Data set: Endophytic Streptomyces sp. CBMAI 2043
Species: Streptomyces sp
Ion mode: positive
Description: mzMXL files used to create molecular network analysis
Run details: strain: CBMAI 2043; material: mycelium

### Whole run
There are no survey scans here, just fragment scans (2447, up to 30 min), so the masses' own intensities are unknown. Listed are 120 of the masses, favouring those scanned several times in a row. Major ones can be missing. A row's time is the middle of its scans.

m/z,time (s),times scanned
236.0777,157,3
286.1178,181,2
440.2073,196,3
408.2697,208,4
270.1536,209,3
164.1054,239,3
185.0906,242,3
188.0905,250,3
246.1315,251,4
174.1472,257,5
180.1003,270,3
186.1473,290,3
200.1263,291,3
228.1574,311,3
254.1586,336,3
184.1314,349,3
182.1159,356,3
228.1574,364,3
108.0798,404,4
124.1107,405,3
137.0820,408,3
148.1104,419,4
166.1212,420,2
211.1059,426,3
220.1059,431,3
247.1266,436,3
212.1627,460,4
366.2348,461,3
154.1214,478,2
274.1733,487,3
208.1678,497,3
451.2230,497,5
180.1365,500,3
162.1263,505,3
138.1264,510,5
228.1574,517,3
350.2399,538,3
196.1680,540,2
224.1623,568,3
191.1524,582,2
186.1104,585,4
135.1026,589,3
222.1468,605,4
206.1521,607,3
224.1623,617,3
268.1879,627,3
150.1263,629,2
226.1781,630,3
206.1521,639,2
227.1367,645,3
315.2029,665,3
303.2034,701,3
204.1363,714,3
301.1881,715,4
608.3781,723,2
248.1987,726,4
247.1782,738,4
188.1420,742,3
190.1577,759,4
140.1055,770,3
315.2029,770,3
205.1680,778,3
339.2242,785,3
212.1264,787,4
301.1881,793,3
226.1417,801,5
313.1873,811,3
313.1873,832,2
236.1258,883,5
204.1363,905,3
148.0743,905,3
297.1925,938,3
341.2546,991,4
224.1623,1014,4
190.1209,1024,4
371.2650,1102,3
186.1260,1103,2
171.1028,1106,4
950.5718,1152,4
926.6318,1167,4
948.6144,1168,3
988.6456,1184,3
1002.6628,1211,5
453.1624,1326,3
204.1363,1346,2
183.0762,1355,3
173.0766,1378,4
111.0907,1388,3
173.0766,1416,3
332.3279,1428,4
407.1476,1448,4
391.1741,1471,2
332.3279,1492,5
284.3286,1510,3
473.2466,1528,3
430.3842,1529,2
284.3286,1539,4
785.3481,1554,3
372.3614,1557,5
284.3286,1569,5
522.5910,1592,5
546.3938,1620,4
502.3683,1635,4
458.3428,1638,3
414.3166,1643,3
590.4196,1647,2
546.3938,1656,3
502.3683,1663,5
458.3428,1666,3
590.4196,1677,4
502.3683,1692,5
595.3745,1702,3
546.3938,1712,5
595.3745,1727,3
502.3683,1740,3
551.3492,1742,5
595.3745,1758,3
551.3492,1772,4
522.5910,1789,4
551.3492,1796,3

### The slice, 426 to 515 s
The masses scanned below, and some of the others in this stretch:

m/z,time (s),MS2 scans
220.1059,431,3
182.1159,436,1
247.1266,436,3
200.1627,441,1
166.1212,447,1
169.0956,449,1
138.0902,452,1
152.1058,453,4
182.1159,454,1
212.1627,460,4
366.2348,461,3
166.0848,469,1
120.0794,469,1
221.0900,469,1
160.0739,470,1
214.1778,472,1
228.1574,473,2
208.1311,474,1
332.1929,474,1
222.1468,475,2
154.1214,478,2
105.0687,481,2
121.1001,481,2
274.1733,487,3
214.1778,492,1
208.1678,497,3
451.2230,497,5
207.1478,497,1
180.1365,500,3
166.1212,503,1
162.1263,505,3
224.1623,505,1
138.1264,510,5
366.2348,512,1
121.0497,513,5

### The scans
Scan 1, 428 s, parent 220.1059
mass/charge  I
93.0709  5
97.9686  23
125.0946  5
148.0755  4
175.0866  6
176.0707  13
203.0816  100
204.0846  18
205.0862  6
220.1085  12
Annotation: Ion C11H14N3O2+, likely [M+H]+ of C11H13N3O2; structure open.
Peak formulas, by exact mass: m/z 220.1085 C11H14N3O2+ (precursor) | m/z 203.0816 C11H11N2O2+ (loss of NH3) | m/z 176.0707 C10H10NO2+ (loss of CH4N2) | m/z 175.0866 C10H11N2O+ (loss of CH3NO) | m/z 148.0755 C9H10NO+ (loss of C2H4N2O) | m/z 93.0709 C7H9+ (loss of C4H5N3O2)

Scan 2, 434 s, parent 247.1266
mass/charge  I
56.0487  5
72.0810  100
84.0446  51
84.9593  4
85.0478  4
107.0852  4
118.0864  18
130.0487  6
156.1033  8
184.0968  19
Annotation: [M+H]+ of C10H18N2O5; best candidate, uncertain: gamma-glutamylvaline, CC(C)C(NC(=O)CCC(N)C(=O)O)C(=O)O. Likely class: Carboxylic acids and derivatives.
Peak formulas, by exact mass: m/z 184.0968 C9H14NO3+ (loss of CH5NO2) | m/z 118.0864 C5H12NO2+ (loss of C5H7NO3) | m/z 107.0852 C8H11+ (loss of C2H8N2O5) | m/z 84.0446 C4H6NO+ (loss of C6H13NO4) | m/z 72.0810 C4H10N+ (loss of C6H9NO5) | m/z 56.0487 C3H6N+ (loss of C7H13NO5)
Ranked candidates for C10H18N2O5 [M+H]+: gamma-glutamylvaline, CC(C)C(NC(=O)CCC(N)C(=O)O)C(=O)O 0.69 | 2-amino-5-[[(1S)-1-carboxybutyl]amino]-5-oxopentanoic acid, CCCC(NC(=O)CCC(N)C(=O)O)C(=O)O 0.04 | something else 0.27

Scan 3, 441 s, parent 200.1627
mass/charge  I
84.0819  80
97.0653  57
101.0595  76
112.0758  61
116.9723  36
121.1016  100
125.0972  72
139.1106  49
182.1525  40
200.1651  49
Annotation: Ion C11H22NO2+, likely [M+H]+ of C11H21NO2; structure open.

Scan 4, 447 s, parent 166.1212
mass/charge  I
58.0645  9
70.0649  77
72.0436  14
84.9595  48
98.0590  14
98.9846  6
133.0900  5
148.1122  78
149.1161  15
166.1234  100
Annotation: Composition C10H16NO+; not identified further.
Peak formulas, by exact mass: m/z 166.1234 C10H16NO+ (precursor) | m/z 148.1122 C10H14N+ (loss of H2O) | m/z 72.0436 C3H6NO+ (loss of C7H10) | m/z 70.0649 C4H8N+ (loss of C6H8O) | m/z 58.0645 C3H8N+ (loss of C7H8O)

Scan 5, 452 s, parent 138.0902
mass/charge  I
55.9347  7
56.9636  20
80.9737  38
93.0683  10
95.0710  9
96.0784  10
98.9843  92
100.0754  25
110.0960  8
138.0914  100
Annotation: Ion formula probably C8H12NO+. Some main peaks are unassigned, so the spectrum may be mixed.

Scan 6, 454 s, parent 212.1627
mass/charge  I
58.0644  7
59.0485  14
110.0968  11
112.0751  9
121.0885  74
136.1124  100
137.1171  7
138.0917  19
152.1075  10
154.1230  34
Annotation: Ion C12H22NO2+, likely [M+H]+ of C12H21NO2; structure open.
Peak formulas, by exact mass: m/z 154.1230 C9H16NO+ (loss of C3H6O) | m/z 152.1075 C9H14NO+ (loss of C3H8O) | m/z 138.0917 C8H12NO+ (loss of C4H10O) | m/z 136.1124 C9H14N+ (loss of C3H8O2) | m/z 121.0885 C8H11N+• | m/z 112.0751 C6H10NO+ (loss of C6H12O) | m/z 110.0968 C7H12N+ (loss of C5H10O2) | m/z 59.0485 C3H7O+ (loss of C9H15NO) | m/z 58.0644 C3H8N+ (loss of C9H14O2)

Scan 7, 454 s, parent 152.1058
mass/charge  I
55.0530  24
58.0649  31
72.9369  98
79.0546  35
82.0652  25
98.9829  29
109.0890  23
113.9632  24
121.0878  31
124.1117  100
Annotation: Composition C9H14NO+; not identified further.
Peak formulas, by exact mass: m/z 124.1117 C8H14N+ (loss of CO) | m/z 121.0878 C8H11N+• | m/z 82.0652 C5H8N+ (loss of C4H6O) | m/z 79.0546 C6H7+ (loss of C3H7NO) | m/z 58.0649 C3H8N+ (loss of C6H6O)

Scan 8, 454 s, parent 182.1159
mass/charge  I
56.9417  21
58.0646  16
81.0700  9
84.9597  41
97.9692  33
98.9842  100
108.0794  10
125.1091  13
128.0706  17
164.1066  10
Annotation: Ion C10H16NO2+, likely [M+H]+ of C10H15NO2; structure open. Some main peaks are unassigned, so the spectrum may be mixed.

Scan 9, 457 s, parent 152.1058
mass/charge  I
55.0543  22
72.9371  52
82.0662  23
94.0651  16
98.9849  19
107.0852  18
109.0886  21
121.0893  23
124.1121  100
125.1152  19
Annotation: Composition C9H14NO+; not identified further.
Peak formulas, by exact mass: m/z 124.1121 C8H14N+ (loss of CO) | m/z 121.0893 C8H11N+• | m/z 107.0852 C8H11+ (loss of CH3NO) | m/z 94.0651 C6H8N+ (loss of C3H6O) | m/z 55.0543 C4H7+ (loss of C5H7NO)

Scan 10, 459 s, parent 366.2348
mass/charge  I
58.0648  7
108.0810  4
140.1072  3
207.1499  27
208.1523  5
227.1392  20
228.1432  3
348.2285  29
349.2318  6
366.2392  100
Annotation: Ion C19H32N3O4+, likely [M+H]+ of C19H31N3O4; structure open.
Peak formulas, by exact mass: m/z 366.2392 C19H32N3O4+ (precursor) | m/z 348.2285 C19H30N3O3+ (loss of H2O) | m/z 227.1392 C11H19N2O3+ (loss of C8H13NO) | m/z 207.1499 C12H19N2O+ (loss of C7H13NO3) | m/z 140.1072 C8H14NO+ | m/z 108.0810 C7H10N+ | m/z 58.0648 C3H8N+

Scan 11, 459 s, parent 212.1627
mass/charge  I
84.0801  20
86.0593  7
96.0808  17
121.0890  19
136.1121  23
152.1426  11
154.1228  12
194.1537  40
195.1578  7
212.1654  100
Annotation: Composition C12H22NO2+; not identified further.
Peak formulas, by exact mass: m/z 212.1654 C12H22NO2+ (precursor) | m/z 194.1537 C12H20NO+ (loss of H2O) | m/z 154.1228 C9H16NO+ (loss of C3H6O) | m/z 152.1426 C10H18N+ (loss of C2H4O2) | m/z 136.1121 C9H14N+ (loss of C3H8O2) | m/z 121.0890 C8H11N+• | m/z 96.0808 C6H10N+ (loss of C6H12O2) | m/z 86.0593 C4H8NO+ (loss of C8H14O) | m/z 84.0801 C5H10N+ (loss of C7H12O2)

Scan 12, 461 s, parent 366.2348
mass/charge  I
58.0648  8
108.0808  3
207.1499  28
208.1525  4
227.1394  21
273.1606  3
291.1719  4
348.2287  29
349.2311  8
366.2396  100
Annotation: Ion C19H32N3O4+, likely [M+H]+ of C19H31N3O4; structure open.
Peak formulas, by exact mass: m/z 366.2396 C19H32N3O4+ (precursor) | m/z 348.2287 C19H30N3O3+ (loss of H2O) | m/z 291.1719 C16H23N2O3+ (loss of C3H9NO) | m/z 273.1606 C16H21N2O2+ | m/z 227.1394 C11H19N2O3+ (loss of C8H13NO) | m/z 207.1499 C12H19N2O+ (loss of C7H13NO3) | m/z 108.0808 C7H10N+ | m/z 58.0648 C3H8N+

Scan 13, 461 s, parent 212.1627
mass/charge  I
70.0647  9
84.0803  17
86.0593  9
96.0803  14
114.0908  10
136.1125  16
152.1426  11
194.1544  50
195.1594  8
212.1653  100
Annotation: Composition C12H22NO2+; not identified further.
Peak formulas, by exact mass: m/z 212.1653 C12H22NO2+ (precursor) | m/z 194.1544 C12H20NO+ (loss of H2O) | m/z 152.1426 C10H18N+ (loss of C2H4O2) | m/z 136.1125 C9H14N+ (loss of C3H8O2) | m/z 114.0908 C6H12NO+ (loss of C6H10O) | m/z 96.0803 C6H10N+ (loss of C6H12O2) | m/z 86.0593 C4H8NO+ (loss of C8H14O) | m/z 84.0803 C5H10N+ (loss of C7H12O2) | m/z 70.0647 C4H8N+ (loss of C8H14O2)

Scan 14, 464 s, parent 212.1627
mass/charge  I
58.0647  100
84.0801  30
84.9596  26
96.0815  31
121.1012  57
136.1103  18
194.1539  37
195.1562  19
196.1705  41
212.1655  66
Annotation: Composition C12H22NO2+; not identified further.
Peak formulas, by exact mass: m/z 212.1655 C12H22NO2+ (precursor) | m/z 194.1539 C12H20NO+ (loss of H2O) | m/z 121.1012 C9H13+ (loss of C3H9NO2) | m/z 96.0815 C6H10N+ (loss of C6H12O2) | m/z 84.0801 C5H10N+ (loss of C7H12O2) | m/z 58.0647 C3H8N+ (loss of C9H14O2)

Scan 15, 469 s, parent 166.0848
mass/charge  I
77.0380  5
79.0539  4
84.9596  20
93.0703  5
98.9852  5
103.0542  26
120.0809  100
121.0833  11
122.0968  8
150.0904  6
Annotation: Level 3: C9H11NO2 | [M+H]+ | Phenylalanine or isomer | NC(Cc1ccccc1)C(=O)O.
Peak formulas, by exact mass: m/z 120.0809 C8H10N+ (loss of CH2O2) | m/z 103.0542 C8H7+ (loss of CH5NO2) | m/z 93.0703 C7H9+ (loss of C2H3NO2) | m/z 79.0539 C6H7+ (loss of C3H5NO2) | m/z 77.0380 C6H5+ (loss of C3H7NO2)

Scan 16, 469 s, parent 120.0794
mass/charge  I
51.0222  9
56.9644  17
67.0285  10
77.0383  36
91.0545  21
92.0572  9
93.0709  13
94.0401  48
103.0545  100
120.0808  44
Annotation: Composition C8H10N+; not identified further. A better scan would help confirm this.
Peak formulas, by exact mass: m/z 120.0808 C8H10N+ (precursor) | m/z 103.0545 C8H7+ (loss of NH3) | m/z 91.0545 C7H7+ (loss of CH3N) | m/z 77.0383 C6H5+ (loss of C2H5N) | m/z 51.0222 C4H3+ (loss of C4H7N)

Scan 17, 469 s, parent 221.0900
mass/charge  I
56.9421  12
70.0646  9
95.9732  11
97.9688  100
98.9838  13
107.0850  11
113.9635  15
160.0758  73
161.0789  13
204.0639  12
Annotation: Ion C11H13N2O3+, likely [M+H]+ of C11H12N2O3; structure open. Some main peaks are unassigned, so the spectrum may be mixed.

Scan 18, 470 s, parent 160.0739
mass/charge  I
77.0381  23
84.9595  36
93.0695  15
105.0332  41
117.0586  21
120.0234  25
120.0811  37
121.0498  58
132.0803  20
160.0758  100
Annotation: Ion C10H10NO+, likely [M+H]+ of C10H9NO; structure open.

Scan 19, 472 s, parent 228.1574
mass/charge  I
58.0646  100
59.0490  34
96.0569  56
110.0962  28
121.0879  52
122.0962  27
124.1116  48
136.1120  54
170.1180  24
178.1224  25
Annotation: Composition C12H22NO3+; not identified further.
Peak formulas, by exact mass: m/z 178.1224 C11H16NO+ | m/z 170.1180 C9H16NO2+ (loss of C3H6O) | m/z 136.1120 C9H14N+ (loss of C3H8O3) | m/z 124.1116 C8H14N+ (loss of C4H8O3) | m/z 122.0962 C8H12N+ (loss of C4H10O3) | m/z 121.0879 C8H11N+• | m/z 110.0962 C7H12N+ (loss of C5H10O3) | m/z 59.0490 C3H7O+ (loss of C9H15NO2) | m/z 58.0646 C3H8N+ (loss of C9H14O3)

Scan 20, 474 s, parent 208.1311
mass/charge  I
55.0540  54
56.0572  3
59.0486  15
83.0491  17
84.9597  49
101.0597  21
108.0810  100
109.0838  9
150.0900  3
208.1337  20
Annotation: Composition C12H18NO2+; not identified further.
Peak formulas, by exact mass: m/z 208.1337 C12H18NO2+ (precursor) | m/z 108.0810 C7H10N+ (loss of C5H8O2) | m/z 101.0597 C5H9O2+ (loss of C7H9N) | m/z 83.0491 C5H7O+ (loss of C7H11NO) | m/z 59.0486 C3H7O+ (loss of C9H11NO) | m/z 55.0540 C4H7+ (loss of C8H11NO2)

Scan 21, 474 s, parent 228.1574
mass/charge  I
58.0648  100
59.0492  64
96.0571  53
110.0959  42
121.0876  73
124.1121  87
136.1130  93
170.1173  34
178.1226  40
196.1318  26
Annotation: Composition C12H22NO3+; not identified further.
Peak formulas, by exact mass: m/z 178.1226 C11H16NO+ | m/z 170.1173 C9H16NO2+ (loss of C3H6O) | m/z 136.1130 C9H14N+ (loss of C3H8O3) | m/z 124.1121 C8H14N+ (loss of C4H8O3) | m/z 110.0959 C7H12N+ (loss of C5H10O3) | m/z 59.0492 C3H7O+ (loss of C9H15NO2) | m/z 58.0648 C3H8N+ (loss of C9H14O3)

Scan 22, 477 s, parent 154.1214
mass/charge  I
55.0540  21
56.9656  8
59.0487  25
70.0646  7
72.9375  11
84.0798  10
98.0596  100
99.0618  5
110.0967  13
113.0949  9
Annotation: Ion C9H16NO+, likely [M+H]+ of C9H15NO; structure open.
Peak formulas, by exact mass: m/z 110.0967 C7H12N+ (loss of C2H4O) | m/z 98.0596 C5H8NO+ (loss of C4H8) | m/z 70.0646 C4H8N+ (loss of C5H8O) | m/z 59.0487 C3H7O+ (loss of C6H9N) | m/z 55.0540 C4H7+ (loss of C5H9NO)

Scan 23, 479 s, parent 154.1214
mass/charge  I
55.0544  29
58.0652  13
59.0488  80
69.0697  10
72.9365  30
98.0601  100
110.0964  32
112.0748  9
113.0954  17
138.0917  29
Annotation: Ion C9H16NO+, likely [M+H]+ of C9H15NO; structure open.
Peak formulas, by exact mass: m/z 138.0917 C8H12NO+ (loss of CH4) | m/z 113.0954 C7H13O+ (loss of C2H3N) | m/z 112.0748 C6H10NO+ (loss of C3H6) | m/z 110.0964 C7H12N+ (loss of C2H4O) | m/z 98.0601 C5H8NO+ (loss of C4H8) | m/z 69.0697 C5H9+ (loss of C4H7NO) | m/z 59.0488 C3H7O+ (loss of C6H9N) | m/z 58.0652 C3H8N+ (loss of C6H8O) | m/z 55.0544 C4H7+ (loss of C5H9NO)

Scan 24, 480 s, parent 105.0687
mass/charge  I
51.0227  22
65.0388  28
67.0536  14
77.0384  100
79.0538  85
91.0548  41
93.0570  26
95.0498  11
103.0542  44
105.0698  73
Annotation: Composition C8H9+; not identified further. May be an in-source fragment.
Peak formulas, by exact mass: m/z 105.0698 C8H9+ (precursor) | m/z 91.0548 C7H7+ (loss of CH2) | m/z 79.0538 C6H7+ (loss of C2H2) | m/z 77.0384 C6H5+ (loss of C2H4) | m/z 67.0536 C5H7+ (loss of C3H2) | m/z 65.0388 C5H5+ (loss of C3H4) | m/z 51.0227 C4H3+ (loss of C4H6)

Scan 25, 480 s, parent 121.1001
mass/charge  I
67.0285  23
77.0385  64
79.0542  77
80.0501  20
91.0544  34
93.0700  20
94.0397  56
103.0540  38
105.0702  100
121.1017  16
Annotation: Composition C9H13+; not identified further.
Peak formulas, by exact mass: m/z 121.1017 C9H13+ (precursor) | m/z 105.0702 C8H9+ (loss of CH4) | m/z 93.0700 C7H9+ (loss of C2H4) | m/z 91.0544 C7H7+ (loss of C2H6) | m/z 79.0542 C6H7+ (loss of C3H6) | m/z 77.0385 C6H5+ (loss of C3H8)

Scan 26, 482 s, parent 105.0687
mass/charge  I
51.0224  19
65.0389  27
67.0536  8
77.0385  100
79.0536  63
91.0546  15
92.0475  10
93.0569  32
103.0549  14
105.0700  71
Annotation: Composition C8H9+; not identified further.
Peak formulas, by exact mass: m/z 105.0700 C8H9+ (precursor) | m/z 91.0546 C7H7+ (loss of CH2) | m/z 79.0536 C6H7+ (loss of C2H2) | m/z 77.0385 C6H5+ (loss of C2H4) | m/z 67.0536 C5H7+ (loss of C3H2) | m/z 65.0389 C5H5+ (loss of C3H4) | m/z 51.0224 C4H3+ (loss of C4H6)

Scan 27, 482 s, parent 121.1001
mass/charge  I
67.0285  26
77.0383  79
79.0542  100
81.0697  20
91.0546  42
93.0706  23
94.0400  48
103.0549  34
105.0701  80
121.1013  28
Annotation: Composition C9H13+; not identified further.
Peak formulas, by exact mass: m/z 121.1013 C9H13+ (precursor) | m/z 105.0701 C8H9+ (loss of CH4) | m/z 93.0706 C7H9+ (loss of C2H4) | m/z 91.0546 C7H7+ (loss of C2H6) | m/z 81.0697 C6H9+ (loss of C3H4) | m/z 79.0542 C6H7+ (loss of C3H6) | m/z 77.0383 C6H5+ (loss of C3H8)

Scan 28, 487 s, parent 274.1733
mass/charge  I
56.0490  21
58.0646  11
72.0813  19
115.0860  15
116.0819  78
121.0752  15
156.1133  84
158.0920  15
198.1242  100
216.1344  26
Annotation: Small ions: 72.0813 C4H10N+, 58.0646 C3H8N+, 56.0490 C3H6N+. Formula candidates: C12H24N3O4+ 0.43. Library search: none.

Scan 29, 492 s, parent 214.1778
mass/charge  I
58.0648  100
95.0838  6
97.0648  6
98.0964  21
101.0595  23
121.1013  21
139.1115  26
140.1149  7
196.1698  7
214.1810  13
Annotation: Composition C12H24NO2+; not identified further.
Peak formulas, by exact mass: m/z 214.1810 C12H24NO2+ (precursor) | m/z 196.1698 C12H22NO+ (loss of H2O) | m/z 139.1115 C9H15O+ (loss of C3H9NO) | m/z 121.1013 C9H13+ | m/z 101.0595 C5H9O2+ (loss of C7H15N) | m/z 98.0964 C6H12N+ (loss of C6H12O2) | m/z 97.0648 C6H9O+ (loss of C6H15NO) | m/z 58.0648 C3H8N+ (loss of C9H16O2)

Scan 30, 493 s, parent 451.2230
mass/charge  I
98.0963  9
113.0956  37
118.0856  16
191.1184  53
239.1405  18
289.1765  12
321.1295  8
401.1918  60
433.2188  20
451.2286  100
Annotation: Small ions: 118.0856 C5H12NO2+, 98.0963 C6H12N+. No confident formula. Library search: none.

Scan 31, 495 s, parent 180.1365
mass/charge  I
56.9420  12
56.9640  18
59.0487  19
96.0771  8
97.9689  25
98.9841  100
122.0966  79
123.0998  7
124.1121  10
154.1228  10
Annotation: Ion formula probably C11H18NO+. Some main peaks are unassigned, so the spectrum may be mixed.

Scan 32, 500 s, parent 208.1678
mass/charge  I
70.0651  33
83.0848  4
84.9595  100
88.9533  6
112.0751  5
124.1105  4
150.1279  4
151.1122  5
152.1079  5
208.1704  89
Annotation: Ion C13H22NO+, likely [M+H]+ of C13H21NO; structure open.

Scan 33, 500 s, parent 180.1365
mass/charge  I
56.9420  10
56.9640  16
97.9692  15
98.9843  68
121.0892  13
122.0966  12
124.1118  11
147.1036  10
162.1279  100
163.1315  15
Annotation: Composition C11H18NO+; not identified further.
Peak formulas, by exact mass: m/z 162.1279 C11H16N+ (loss of H2O) | m/z 124.1118 C8H14N+ (loss of C3H4O) | m/z 122.0966 C8H12N+ (loss of C3H6O) | m/z 121.0892 C8H11N+•

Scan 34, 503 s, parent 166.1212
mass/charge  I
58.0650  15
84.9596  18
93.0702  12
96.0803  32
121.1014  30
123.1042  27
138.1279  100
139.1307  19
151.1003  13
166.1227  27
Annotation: Composition C10H16NO+; not identified further.
Peak formulas, by exact mass: m/z 166.1227 C10H16NO+ (precursor) | m/z 138.1279 C9H16N+ (loss of CO) | m/z 121.1014 C9H13+ (loss of CH3NO) | m/z 96.0803 C6H10N+ (loss of C4H6O) | m/z 93.0702 C7H9+ (loss of C3H7NO) | m/z 58.0650 C3H8N+ (loss of C7H8O)

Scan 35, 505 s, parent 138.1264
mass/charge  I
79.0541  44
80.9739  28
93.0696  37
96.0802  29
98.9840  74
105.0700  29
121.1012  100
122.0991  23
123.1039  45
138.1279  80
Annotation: Composition C9H16N+; not identified further.
Peak formulas, by exact mass: m/z 138.1279 C9H16N+ (precursor) | m/z 121.1012 C9H13+ (loss of NH3) | m/z 96.0802 C6H10N+ (loss of C3H6) | m/z 93.0696 C7H9+ (loss of C2H7N) | m/z 79.0541 C6H7+ (loss of C3H9N)

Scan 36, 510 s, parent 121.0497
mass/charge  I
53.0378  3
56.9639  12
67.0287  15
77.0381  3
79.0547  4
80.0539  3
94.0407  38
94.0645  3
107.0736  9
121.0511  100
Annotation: [M+H]+ of C5H4N4; best candidate, uncertain: Purine, c1ncc2nc[nH]c2n1.
Peak formulas, by exact mass: m/z 121.0511 C5H5N4+ (precursor) | m/z 94.0407 C4H4N3+ (loss of HCN) | m/z 67.0287 C3H3N2+ (loss of C2H2N2)
Ranked candidates for C5H4N4 [M+H]+: Purine, c1ncc2nc[nH]c2n1 0.68 | 2,4,7,8-tetrazabicyclo[4.2.1]nona-1(8),2,4,6(9)-tetraene, C1=NC=Nc2cc1[nH]n2 0.03 | something else 0.29

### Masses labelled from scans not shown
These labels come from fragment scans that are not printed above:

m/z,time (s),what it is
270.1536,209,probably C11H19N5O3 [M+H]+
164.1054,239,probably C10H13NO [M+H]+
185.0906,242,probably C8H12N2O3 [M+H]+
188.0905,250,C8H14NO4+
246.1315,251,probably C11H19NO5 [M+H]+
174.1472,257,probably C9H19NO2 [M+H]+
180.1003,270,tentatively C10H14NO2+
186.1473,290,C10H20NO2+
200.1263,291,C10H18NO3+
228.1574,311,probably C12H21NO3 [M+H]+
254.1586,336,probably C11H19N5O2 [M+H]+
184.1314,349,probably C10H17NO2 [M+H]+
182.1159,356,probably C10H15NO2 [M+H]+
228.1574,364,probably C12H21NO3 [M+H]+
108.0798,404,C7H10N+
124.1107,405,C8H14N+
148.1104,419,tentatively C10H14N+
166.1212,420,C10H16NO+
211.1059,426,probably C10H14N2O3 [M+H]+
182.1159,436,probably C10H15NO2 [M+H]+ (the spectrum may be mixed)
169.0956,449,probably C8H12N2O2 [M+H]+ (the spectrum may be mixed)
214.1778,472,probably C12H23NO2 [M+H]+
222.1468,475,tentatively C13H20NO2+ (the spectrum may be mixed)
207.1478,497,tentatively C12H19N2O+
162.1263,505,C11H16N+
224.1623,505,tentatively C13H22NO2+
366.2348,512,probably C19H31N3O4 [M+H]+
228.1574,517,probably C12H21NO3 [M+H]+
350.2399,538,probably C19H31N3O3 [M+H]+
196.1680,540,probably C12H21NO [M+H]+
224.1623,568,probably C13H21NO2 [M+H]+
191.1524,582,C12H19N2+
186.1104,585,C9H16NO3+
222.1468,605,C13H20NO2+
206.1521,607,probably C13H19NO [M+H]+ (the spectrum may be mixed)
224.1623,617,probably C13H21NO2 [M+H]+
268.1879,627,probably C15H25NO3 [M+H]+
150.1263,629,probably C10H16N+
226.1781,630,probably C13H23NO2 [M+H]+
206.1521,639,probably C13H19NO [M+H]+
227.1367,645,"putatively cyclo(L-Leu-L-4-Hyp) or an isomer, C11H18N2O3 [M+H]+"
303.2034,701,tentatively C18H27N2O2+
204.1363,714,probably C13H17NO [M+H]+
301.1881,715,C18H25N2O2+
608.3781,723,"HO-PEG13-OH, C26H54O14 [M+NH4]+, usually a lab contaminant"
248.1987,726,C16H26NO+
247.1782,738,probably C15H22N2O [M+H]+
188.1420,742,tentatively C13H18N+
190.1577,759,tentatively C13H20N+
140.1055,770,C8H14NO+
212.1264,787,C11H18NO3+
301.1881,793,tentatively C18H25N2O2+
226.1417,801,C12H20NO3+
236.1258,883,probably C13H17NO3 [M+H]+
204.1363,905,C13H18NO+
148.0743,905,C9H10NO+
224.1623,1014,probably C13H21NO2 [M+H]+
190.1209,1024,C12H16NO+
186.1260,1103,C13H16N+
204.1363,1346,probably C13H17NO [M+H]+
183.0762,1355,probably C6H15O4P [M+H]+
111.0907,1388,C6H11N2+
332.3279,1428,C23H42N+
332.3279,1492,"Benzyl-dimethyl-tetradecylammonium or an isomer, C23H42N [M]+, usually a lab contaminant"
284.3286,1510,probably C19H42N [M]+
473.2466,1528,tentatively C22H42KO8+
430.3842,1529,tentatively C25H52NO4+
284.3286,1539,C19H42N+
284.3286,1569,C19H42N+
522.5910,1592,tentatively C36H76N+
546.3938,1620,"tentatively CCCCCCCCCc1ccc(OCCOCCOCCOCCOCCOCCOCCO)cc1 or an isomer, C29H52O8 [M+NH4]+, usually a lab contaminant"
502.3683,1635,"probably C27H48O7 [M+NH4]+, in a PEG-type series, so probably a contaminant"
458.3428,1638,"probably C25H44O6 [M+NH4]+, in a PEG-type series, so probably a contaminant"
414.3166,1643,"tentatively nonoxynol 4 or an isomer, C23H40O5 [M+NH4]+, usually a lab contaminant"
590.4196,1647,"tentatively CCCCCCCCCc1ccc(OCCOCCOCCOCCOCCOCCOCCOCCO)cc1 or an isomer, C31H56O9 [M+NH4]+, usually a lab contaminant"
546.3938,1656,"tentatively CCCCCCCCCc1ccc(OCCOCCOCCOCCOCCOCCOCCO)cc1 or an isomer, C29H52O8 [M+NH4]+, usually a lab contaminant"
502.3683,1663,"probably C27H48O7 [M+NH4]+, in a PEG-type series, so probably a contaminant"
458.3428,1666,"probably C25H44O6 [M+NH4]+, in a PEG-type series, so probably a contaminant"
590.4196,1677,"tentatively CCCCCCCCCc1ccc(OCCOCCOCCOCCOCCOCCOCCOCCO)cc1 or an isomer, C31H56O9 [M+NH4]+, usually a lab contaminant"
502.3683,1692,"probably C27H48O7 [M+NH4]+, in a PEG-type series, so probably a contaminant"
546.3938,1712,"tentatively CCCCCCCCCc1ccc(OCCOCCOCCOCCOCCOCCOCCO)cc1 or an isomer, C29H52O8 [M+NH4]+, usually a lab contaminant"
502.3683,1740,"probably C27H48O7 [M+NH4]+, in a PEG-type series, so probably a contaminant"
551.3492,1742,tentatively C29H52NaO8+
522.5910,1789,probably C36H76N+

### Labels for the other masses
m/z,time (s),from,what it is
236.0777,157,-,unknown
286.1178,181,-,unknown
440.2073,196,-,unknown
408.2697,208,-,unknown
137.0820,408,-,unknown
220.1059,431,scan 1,probably C11H13N3O2 [M+H]+
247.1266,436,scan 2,"tentatively gamma-glutamylvaline, C10H18N2O5 [M+H]+"
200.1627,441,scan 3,probably C11H21NO2 [M+H]+
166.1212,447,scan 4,C10H16NO+
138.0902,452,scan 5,tentatively C8H12NO+ (the spectrum may be mixed)
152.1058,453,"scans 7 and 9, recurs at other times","C9H14NO+ (perhaps background, or a peak's tail)"
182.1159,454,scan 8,probably C10H15NO2 [M+H]+ (the spectrum may be mixed)
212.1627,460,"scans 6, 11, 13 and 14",probably C12H21NO2 [M+H]+
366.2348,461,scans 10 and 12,probably C19H31N3O4 [M+H]+
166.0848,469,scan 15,"tentatively Phenylalanine or an isomer, C9H11NO2 [M+H]+"
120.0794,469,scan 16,probably C8H10N+
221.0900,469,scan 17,probably C11H12N2O3 [M+H]+ (the spectrum may be mixed)
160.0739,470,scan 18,probably C10H9NO [M+H]+
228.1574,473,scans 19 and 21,C12H22NO3+
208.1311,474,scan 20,C12H18NO2+
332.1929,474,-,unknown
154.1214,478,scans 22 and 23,probably C9H15NO [M+H]+
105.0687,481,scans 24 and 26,probably C8H9+
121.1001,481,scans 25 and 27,C9H13+
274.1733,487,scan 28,unknown
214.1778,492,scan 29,C12H24NO2+
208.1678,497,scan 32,probably C13H21NO [M+H]+
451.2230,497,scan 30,unknown
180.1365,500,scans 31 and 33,tentatively C11H18NO+ (the spectrum may be mixed)
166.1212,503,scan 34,C10H16NO+
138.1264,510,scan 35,C9H16N+
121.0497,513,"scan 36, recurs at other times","tentatively Purine, C5H4N4 [M+H]+ (perhaps background, or a peak's tail)"
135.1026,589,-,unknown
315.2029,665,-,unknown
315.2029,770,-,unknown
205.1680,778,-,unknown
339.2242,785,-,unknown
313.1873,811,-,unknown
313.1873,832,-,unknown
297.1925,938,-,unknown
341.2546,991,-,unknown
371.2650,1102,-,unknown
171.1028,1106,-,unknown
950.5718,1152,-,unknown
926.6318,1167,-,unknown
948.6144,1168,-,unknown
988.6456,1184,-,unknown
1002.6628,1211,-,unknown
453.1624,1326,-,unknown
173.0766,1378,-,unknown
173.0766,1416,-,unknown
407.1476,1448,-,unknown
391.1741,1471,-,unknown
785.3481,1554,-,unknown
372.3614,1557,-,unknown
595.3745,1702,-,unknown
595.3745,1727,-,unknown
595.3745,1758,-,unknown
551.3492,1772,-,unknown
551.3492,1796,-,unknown